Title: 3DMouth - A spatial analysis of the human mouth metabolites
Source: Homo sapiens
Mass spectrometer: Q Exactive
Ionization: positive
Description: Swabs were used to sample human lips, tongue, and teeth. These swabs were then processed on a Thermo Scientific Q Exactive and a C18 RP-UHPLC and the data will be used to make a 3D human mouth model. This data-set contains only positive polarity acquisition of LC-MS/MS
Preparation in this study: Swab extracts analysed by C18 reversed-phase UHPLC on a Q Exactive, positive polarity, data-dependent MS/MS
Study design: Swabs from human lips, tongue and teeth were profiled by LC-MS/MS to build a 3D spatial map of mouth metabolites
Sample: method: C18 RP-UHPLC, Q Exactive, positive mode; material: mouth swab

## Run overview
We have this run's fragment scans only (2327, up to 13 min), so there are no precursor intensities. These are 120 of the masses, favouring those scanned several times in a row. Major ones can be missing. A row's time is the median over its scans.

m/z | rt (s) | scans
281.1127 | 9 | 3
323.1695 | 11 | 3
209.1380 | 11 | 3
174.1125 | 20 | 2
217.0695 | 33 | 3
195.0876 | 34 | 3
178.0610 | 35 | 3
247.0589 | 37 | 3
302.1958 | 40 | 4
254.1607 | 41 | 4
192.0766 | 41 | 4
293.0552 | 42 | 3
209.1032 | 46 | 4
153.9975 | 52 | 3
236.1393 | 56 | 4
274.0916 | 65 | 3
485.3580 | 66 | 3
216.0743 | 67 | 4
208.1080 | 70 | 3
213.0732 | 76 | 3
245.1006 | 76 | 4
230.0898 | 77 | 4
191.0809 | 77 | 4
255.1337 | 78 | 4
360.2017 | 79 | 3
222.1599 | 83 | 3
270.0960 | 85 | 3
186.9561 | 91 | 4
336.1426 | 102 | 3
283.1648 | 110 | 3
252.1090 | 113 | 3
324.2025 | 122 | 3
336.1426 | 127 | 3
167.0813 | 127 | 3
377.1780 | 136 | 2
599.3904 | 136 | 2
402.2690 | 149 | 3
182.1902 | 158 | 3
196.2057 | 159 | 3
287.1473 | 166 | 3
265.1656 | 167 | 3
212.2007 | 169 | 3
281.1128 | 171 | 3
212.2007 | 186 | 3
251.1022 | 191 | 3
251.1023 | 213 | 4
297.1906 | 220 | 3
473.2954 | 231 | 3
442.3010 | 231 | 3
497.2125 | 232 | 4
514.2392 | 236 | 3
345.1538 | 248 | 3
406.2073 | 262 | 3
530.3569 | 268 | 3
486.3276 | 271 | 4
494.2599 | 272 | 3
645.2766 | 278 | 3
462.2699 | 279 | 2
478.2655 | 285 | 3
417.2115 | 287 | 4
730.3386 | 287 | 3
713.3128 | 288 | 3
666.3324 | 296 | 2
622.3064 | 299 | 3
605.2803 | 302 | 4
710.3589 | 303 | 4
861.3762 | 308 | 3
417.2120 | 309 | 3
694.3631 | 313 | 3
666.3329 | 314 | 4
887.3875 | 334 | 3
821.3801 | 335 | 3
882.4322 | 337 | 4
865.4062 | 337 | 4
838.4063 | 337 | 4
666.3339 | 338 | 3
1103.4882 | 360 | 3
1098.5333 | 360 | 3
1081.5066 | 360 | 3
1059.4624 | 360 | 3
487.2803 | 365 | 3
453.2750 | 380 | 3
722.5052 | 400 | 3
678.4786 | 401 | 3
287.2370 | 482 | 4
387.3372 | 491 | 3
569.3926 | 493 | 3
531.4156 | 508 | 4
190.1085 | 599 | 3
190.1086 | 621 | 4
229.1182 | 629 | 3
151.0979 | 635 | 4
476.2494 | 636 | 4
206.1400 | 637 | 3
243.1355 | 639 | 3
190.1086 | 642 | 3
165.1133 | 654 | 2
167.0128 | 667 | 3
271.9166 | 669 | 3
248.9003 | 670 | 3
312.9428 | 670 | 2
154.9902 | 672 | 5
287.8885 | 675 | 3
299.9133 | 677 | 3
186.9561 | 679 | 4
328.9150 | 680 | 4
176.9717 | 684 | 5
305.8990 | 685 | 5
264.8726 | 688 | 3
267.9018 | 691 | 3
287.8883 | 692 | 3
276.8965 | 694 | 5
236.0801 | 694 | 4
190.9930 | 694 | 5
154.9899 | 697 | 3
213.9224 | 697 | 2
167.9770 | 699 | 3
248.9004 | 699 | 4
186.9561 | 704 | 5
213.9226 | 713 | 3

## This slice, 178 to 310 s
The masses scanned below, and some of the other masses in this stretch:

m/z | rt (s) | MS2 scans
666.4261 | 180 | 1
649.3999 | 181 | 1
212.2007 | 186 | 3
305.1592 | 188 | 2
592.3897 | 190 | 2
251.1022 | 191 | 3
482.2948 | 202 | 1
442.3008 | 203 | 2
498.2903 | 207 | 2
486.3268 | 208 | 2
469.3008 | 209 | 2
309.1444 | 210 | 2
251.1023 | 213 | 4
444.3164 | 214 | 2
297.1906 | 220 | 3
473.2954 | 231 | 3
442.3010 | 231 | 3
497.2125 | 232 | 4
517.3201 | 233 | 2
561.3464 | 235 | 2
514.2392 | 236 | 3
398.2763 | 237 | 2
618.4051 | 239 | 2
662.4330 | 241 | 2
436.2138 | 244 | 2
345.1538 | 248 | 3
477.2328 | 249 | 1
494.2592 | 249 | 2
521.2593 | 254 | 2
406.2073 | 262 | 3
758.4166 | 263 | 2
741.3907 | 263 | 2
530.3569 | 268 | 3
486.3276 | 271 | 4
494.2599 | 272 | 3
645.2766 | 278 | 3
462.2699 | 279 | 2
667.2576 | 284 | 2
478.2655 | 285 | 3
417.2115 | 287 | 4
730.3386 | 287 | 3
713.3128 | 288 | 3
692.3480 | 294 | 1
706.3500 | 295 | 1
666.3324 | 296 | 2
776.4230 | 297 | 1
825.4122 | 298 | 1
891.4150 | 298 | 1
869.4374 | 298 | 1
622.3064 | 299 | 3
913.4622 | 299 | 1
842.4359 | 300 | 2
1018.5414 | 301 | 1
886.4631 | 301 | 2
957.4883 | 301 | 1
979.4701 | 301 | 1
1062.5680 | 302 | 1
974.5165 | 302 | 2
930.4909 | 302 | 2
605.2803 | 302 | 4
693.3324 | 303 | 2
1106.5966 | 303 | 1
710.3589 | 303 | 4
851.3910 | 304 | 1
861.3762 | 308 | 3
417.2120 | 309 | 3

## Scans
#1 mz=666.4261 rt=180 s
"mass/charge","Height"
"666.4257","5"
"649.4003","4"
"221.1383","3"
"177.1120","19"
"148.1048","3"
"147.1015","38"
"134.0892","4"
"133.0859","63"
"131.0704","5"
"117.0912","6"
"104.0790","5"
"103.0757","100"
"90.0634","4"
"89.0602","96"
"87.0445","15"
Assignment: [M+NH4]+ of C29H60O15, probably COCCOCCOCCOCCOCCOCCOCCOCCOCCOCCOCCOCCOCCOCCO. Confidence 0.72. Class: Organooxygen compounds.
Ranked candidates for C29H60O15 [M+NH4]+: 0.72 COCCOCCOCCOCCOCCOCCOCCOCCOCCOCCOCCOCCOCCOCCO; 0.28 none of these
Assigned peaks: 87.0445 = C4H7O2+; 89.0602 = C4H9O2+; 103.0757 = C5H11O2+ (piece *CCOCCOC); 117.0912 = C6H13O2+; 131.0704 = C6H11O3+; 147.1015 = C7H15O3+ (piece *CCOCCOCCOC); 177.1120 = C8H17O4+; 649.4003 = C29H61O15+ (loss of NH3); 666.4257 = C29H64NO15+ precursor

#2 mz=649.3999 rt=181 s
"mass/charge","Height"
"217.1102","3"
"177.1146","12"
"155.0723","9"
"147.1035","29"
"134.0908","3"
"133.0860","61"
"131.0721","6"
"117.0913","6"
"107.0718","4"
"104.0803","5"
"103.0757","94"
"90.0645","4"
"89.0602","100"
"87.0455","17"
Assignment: Appears at about the same time as scan 1, and together they fit one molecule, C29H60O15, as [M+NH4]+ there and [M+H]+ here. So this ion is probably C29H61O15+.
Assigned peaks: 89.0602 = C4H9O2+; 103.0757 = C5H11O2+; 117.0913 = C6H13O2+

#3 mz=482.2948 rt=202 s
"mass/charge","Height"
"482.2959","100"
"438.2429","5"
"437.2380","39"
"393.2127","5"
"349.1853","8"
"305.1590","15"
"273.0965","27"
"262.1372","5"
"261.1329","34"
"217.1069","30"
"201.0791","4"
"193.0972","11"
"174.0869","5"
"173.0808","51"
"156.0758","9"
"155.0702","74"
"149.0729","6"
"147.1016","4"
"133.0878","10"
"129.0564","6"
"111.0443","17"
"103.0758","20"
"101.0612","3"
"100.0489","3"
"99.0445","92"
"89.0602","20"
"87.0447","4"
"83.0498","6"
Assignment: Composition C22H44NO10+; not identified further. Confidence 0.94.
Assigned peaks: 83.0498 = C5H7O+; 87.0447 = C4H7O2+; 89.0602 = C4H9O2+; 99.0445 = C5H7O2+; 103.0758 = C5H11O2+; 111.0443 = C6H7O2+; 147.1016 = C7H15O3+; 173.0808 = C8H13O4+; 393.2127 = C18H33O9+ (loss of C4H11NO); 437.2380 = C20H37O10+ (loss of C2H7N); 482.2959 = C22H44NO10+ precursor

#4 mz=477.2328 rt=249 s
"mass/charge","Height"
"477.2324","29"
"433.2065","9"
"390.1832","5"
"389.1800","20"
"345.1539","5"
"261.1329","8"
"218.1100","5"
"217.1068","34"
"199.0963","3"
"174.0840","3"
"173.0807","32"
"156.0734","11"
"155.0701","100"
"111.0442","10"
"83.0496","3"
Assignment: Composition C22H37O11+; not identified further. Another ion of the same compound would help confirm this. Confidence 0.96.
Assigned peaks: 111.0442 = C6H7O2+; 173.0807 = C8H13O4+; 477.2324 = C22H37O11+ precursor

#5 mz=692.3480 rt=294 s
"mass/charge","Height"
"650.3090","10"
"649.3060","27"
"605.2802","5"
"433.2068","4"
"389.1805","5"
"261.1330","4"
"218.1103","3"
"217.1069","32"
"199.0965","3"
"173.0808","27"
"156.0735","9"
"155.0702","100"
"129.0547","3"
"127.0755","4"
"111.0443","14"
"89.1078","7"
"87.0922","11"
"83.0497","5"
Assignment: Composition C32H54NO15+; not identified further. Another ion of the same compound would help confirm this. Confidence 0.95.
Assigned peaks: 83.0497 = C5H7O+; 111.0443 = C6H7O2+; 173.0808 = C8H13O4+; 389.1805 = C18H29O9+; 605.2802 = C28H45O14+ (loss of C4H9NO)

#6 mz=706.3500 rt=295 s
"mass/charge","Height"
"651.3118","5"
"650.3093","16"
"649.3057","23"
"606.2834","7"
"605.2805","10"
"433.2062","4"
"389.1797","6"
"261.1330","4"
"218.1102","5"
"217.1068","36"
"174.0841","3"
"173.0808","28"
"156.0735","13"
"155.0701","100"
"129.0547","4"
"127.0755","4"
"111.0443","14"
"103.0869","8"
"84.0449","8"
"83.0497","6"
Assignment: Best formula C40H44FN7O4 as [M+H]+; not identified further.
Assigned peaks: 83.0497 = C5H7O+; 84.0449 = C4H6NO+; 103.0869 = C4H11N2O+; 111.0443 = C6H7O2+; 129.0547 = C6H9O3+; 649.3057 = C38H40FN5O4+•

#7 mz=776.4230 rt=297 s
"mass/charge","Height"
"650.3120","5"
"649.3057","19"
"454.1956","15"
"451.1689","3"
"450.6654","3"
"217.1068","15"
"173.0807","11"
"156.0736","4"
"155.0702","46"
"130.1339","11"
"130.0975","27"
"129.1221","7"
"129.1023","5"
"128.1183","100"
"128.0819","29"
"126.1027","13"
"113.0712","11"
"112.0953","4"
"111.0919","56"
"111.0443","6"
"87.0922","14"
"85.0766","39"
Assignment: Fragments with one fitting formula: 130.1339 C6H16N3+, 130.0975 C5H12N3O+, 128.1183 C6H14N3+, 128.0819 C5H10N3O+, 126.1027 C6H12N3+, 113.0712 C5H9N2O+, 111.0919 C6H11N2+, 87.0922 C4H11N2+, 85.0766 C4H9N2+. Formula: undetermined. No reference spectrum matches.

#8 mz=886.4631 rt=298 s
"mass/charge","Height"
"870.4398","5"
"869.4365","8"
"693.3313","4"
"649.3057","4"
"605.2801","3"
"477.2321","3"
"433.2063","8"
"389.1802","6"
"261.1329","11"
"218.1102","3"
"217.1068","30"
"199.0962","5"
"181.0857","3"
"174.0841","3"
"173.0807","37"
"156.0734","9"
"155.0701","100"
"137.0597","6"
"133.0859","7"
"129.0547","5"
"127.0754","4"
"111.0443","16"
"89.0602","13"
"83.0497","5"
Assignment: Fragments with one fitting formula: 89.0602 C4H9O2+, 83.0497 C5H7O+. Formula: undetermined. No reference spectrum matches.

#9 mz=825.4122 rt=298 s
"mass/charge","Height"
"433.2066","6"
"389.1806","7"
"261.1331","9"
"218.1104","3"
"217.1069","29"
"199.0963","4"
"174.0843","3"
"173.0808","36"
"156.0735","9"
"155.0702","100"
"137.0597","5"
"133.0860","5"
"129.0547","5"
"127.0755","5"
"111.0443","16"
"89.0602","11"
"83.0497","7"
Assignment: Fragments with one fitting formula: 89.0602 C4H9O2+, 83.0497 C5H7O+. Formula: undetermined. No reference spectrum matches.

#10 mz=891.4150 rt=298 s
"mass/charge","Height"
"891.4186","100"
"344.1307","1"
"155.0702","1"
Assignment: Best ion formula, uncertain: C40H68NaO20+. Another ion of the same compound would help confirm this. Confidence 0.75.

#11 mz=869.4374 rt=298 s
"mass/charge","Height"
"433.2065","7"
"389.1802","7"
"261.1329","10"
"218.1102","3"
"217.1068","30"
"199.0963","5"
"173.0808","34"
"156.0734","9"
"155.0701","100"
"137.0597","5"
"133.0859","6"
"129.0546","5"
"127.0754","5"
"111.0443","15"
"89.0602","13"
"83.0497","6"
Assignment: Best ion formula, uncertain: C40H69O20+. Another ion of the same compound would help confirm this. Confidence 0.76.
Assigned peaks: 83.0497 = C5H7O+; 89.0602 = C4H9O2+; 111.0443 = C6H7O2+; 127.0754 = C7H11O2+; 129.0546 = C6H9O3+; 137.0597 = C8H9O2+; 173.0808 = C8H13O4+

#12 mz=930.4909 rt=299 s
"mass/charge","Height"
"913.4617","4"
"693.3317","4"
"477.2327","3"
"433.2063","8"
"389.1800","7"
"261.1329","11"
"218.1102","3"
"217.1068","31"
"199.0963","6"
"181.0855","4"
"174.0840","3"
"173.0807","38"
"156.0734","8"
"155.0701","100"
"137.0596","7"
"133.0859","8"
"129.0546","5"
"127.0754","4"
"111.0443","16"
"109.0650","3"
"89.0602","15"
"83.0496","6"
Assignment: Fragments with one fitting formula: 89.0602 C4H9O2+, 83.0496 C5H7O+. Commonly read as 89.0602 (polyethylene glycol unit), though other structures fit. Formula: undetermined. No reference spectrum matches.

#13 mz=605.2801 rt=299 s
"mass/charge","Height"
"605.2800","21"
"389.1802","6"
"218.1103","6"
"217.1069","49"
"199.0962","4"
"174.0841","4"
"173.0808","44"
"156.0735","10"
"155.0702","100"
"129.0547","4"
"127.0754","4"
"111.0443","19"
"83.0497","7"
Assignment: Likely formula C28H44O14 ([M+H]+, ion C28H45O14+). Confidence 0.71.
Assigned peaks: 83.0497 = C5H7O+; 111.0443 = C6H7O2+; 173.0808 = C8H13O4+; 605.2800 = C28H45O14+ precursor

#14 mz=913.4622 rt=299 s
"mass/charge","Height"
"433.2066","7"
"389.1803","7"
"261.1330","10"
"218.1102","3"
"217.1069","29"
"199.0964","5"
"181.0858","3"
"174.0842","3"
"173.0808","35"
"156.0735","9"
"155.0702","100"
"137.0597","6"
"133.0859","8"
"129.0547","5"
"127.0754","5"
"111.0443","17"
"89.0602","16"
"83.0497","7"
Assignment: Fragments with one fitting formula: 89.0602 C4H9O2+, 83.0497 C5H7O+. Commonly read as 89.0602 (polyethylene glycol unit), though other structures fit. Formula: undetermined. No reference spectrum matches.

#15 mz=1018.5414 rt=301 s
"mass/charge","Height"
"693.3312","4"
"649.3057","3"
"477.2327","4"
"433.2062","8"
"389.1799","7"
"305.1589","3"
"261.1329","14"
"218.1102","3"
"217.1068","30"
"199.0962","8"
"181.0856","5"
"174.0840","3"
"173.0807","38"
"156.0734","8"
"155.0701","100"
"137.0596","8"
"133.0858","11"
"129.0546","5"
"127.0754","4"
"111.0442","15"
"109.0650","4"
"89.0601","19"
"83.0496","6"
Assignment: Fragments with one fitting formula: 89.0601 C4H9O2+, 83.0496 C5H7O+. Commonly read as 89.0601 (polyethylene glycol unit), though other structures fit. Formula: undetermined. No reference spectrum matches.

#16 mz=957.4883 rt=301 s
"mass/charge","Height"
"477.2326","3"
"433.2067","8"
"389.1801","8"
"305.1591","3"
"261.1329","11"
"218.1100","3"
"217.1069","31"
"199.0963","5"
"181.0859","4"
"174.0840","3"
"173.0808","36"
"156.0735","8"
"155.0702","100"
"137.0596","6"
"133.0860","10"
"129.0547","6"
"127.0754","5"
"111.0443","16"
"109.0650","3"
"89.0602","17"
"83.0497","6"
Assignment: Best ion formula, uncertain: C44H77O22+. Another ion of the same compound would help confirm this. Confidence 0.77.
Assigned peaks: 83.0497 = C5H7O+; 89.0602 = C4H9O2+; 111.0443 = C6H7O2+; 127.0754 = C7H11O2+; 129.0547 = C6H9O3+; 137.0596 = C8H9O2+; 173.0808 = C8H13O4+; 433.2067 = C20H33O10+

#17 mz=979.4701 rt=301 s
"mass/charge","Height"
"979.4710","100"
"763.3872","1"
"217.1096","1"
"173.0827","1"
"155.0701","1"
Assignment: Best ion formula, uncertain: C44H76NaO22+. Another ion of the same compound would help confirm this. Confidence 0.83.
Assigned peaks: 173.0827 = C8H13O4+; 979.4710 = C44H76NaO22+ precursor

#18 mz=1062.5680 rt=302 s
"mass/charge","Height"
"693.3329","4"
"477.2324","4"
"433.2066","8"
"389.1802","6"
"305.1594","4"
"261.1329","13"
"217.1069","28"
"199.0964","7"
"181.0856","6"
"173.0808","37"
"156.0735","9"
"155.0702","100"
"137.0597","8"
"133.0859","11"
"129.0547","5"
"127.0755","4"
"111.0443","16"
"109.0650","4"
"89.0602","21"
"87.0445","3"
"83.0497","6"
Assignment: Fragments with one fitting formula: 89.0602 C4H9O2+, 83.0497 C5H7O+. Commonly read as 89.0602 (polyethylene glycol unit), though other structures fit. Formula: undetermined. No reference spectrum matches.

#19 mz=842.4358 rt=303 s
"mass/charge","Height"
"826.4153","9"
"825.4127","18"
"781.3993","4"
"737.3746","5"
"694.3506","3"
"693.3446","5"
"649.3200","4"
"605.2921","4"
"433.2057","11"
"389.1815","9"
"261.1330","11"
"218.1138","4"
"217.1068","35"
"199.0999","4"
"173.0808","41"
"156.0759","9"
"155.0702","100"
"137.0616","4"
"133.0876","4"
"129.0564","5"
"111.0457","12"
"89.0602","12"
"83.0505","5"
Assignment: Losses from the precursor: NH3 to 825.4127. Fragments with one fitting formula: 89.0602 C4H9O2+. Formula: undetermined. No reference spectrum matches.

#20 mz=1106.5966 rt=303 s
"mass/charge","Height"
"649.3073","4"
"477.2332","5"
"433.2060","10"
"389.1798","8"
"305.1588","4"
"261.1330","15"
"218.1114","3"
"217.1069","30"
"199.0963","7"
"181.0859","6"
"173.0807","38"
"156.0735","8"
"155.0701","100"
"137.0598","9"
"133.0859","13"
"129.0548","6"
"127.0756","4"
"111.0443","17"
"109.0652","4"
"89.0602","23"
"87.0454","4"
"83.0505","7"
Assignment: Likely formula C50H88O25 ([M+NH4]+, ion C50H92NO25+). Confidence 0.77.
Assigned peaks: 83.0505 = C5H7O+; 89.0602 = C4H9O2+; 109.0652 = C7H9O+; 111.0443 = C6H7O2+; 127.0756 = C7H11O2+; 129.0548 = C6H9O3+; 137.0598 = C8H9O2+; 173.0807 = C8H13O4+; 181.0859 = C10H13O3+; 477.2332 = C22H37O11+

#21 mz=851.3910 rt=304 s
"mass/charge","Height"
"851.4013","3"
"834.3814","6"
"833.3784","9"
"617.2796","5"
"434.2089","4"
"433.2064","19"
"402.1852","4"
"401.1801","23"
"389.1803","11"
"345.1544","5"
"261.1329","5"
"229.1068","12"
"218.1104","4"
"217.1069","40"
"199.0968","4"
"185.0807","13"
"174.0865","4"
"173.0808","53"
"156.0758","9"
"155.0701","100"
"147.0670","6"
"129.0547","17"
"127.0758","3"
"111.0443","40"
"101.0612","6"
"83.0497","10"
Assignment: Best ion formula, uncertain: C39H63O20+. Another ion of the same compound would help confirm this. Confidence 0.74.
Assigned peaks: 83.0497 = C5H7O+; 111.0443 = C6H7O2+; 129.0547 = C6H9O3+; 173.0808 = C8H13O4+; 345.1544 = C16H25O8+; 851.4013 = C39H63O20+ precursor

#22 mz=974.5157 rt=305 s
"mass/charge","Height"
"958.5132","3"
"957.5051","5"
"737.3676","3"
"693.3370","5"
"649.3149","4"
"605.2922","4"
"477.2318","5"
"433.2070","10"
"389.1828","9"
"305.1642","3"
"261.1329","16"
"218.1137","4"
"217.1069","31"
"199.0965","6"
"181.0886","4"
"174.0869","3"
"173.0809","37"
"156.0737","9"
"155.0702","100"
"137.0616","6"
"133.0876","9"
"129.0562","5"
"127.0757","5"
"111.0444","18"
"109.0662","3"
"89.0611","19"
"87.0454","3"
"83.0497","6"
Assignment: Best ion formula, uncertain: C44H80NO22+. Confidence 0.85.
Assigned peaks: 83.0497 = C5H7O+; 111.0444 = C6H7O2+; 127.0757 = C7H11O2+; 129.0562 = C6H9O3+; 173.0809 = C8H13O4+; 199.0965 = C10H15O4+; 389.1828 = C18H29O9+; 433.2070 = C20H33O10+; 693.3370 = C32H53O16+

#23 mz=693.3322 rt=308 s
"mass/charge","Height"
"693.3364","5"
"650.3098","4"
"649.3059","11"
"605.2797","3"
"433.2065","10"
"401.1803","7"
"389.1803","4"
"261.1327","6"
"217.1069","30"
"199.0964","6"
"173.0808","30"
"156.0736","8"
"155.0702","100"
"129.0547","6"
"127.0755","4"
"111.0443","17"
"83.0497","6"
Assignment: Likely formula C32H52O16 ([M+H]+, ion C32H53O16+). Confidence 0.77.
Assigned peaks: 83.0497 = C5H7O+; 111.0443 = C6H7O2+; 127.0755 = C7H11O2+; 129.0547 = C6H9O3+; 173.0808 = C8H13O4+; 693.3364 = C32H53O16+ precursor

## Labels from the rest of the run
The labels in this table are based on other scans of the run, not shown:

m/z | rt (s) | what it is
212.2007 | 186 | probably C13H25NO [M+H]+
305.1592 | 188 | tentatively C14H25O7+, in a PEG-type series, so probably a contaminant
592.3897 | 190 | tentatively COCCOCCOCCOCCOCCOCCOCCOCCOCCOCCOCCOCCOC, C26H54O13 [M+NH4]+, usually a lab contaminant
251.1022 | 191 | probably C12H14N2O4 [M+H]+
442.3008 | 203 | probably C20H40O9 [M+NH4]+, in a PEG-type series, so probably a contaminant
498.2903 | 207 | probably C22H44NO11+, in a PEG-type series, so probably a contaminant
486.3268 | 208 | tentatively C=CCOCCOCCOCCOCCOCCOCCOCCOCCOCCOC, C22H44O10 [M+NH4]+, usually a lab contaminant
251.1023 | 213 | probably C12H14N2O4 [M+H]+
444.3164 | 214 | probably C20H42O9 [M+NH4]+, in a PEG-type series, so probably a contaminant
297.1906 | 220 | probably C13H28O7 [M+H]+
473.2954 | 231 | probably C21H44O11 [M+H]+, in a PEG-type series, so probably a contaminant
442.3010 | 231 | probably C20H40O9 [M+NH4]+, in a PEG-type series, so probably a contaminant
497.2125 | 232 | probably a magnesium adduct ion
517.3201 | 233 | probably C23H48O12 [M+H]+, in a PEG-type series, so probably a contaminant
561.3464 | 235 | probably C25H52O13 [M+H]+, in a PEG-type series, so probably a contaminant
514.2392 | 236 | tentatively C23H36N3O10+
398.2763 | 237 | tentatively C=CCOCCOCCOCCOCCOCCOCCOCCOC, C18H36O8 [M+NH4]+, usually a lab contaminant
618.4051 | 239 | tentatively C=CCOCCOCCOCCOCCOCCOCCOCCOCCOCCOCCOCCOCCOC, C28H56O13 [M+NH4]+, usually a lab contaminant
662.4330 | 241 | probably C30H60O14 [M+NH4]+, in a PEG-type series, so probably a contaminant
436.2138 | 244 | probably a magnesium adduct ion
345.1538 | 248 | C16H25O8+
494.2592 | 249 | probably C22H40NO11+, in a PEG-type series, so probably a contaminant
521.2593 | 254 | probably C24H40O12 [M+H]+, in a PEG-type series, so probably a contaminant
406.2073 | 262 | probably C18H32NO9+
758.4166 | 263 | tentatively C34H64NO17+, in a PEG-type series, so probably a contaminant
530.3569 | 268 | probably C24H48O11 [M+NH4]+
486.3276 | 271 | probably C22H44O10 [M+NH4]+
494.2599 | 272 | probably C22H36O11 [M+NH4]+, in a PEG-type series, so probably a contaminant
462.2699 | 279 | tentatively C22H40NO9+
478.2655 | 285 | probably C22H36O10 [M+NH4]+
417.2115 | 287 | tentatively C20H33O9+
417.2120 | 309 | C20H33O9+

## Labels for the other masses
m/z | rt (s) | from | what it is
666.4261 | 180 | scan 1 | likely COCCOCCOCCOCCOCCOCCOCCOCCOCCOCCOCCOCCOCCOCCO, C29H60O15 [M+NH4]+, usually a lab contaminant
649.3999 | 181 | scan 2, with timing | probably [M+H]+ of the molecule that gives 666.4261 (likely COCCOCCOCCOCCOCCOCCOCCOCCOCCOCCOCCOCCOCCOCCO), usually a lab contaminant
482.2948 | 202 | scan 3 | C22H44NO10+
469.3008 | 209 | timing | probably [M+H]+ of the molecule that gives 486.3268 (tentatively C=CCOCCOCCOCCOCCOCCOCCOCCOCCOCCOC), usually a lab contaminant
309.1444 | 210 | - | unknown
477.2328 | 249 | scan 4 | probably C22H37O11+, in a PEG-type series, so probably a contaminant
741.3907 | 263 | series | likely a PEG-type polymer or detergent, in a series with steps of C2H4O
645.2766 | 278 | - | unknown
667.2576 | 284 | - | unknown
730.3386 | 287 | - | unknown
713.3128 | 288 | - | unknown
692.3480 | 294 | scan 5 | probably C32H54NO15+
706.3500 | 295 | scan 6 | probably C40H44FN7O4 [M+H]+
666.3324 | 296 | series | likely a PEG-type polymer or detergent, in a series with steps of C2H4O
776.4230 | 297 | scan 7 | unknown
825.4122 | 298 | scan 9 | unknown
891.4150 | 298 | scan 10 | tentatively C40H68NaO20+
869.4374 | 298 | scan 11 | tentatively C40H69O20+
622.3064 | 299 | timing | probably [M+NH4]+ of the molecule that gives 605.2803 (C28H44O14)
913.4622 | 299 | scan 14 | unknown
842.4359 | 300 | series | likely a PEG-type polymer or detergent, in a series with steps of C2H4O
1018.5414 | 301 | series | likely a PEG-type polymer or detergent, in a series with steps of C2H4O
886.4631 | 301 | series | likely a PEG-type polymer or detergent, in a series with steps of C2H4O
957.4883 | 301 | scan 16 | tentatively C44H77O22+
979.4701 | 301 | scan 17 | tentatively C44H76NaO22+
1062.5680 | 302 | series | likely a PEG-type polymer or detergent, in a series with steps of C2H4O
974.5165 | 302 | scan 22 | tentatively C44H80NO22+, in a PEG-type series, so probably a contaminant
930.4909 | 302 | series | likely a PEG-type polymer or detergent, in a series with steps of C2H4O
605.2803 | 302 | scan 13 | probably C28H44O14 [M+H]+
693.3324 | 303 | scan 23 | probably C32H52O16 [M+H]+
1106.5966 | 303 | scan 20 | probably C50H88O25 [M+NH4]+, in a PEG-type series, so probably a contaminant
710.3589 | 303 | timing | probably [M+NH4]+ of the molecule that gives 693.3324 (C32H52O16)
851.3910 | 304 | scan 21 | tentatively C39H63O20+
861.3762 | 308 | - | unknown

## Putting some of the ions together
- At 180 s, 2 masses probably come from one molecule, likely COCCOCCOCCOCCOCCOCCOCCOCCOCCOCCOCCOCCOCCOCCO (C29H60O15), usually a lab contaminant: 666.4261 [M+NH4]+ and 649.3999 [M+H]+.
- At 208 s, 2 masses probably come from one molecule, tentatively C=CCOCCOCCOCCOCCOCCOCCOCCOCCOCCOC (C22H44O10), usually a lab contaminant: 486.3268 [M+NH4]+ and 469.3008 [M+H]+.
- At 302 s, 2 masses probably come from one molecule, C28H44O14: 605.2803 [M+H]+ and 622.3064 [M+NH4]+.
- At 303 s, 2 masses probably come from one molecule, C32H52O16: 693.3324 [M+H]+ and 710.3589 [M+NH4]+.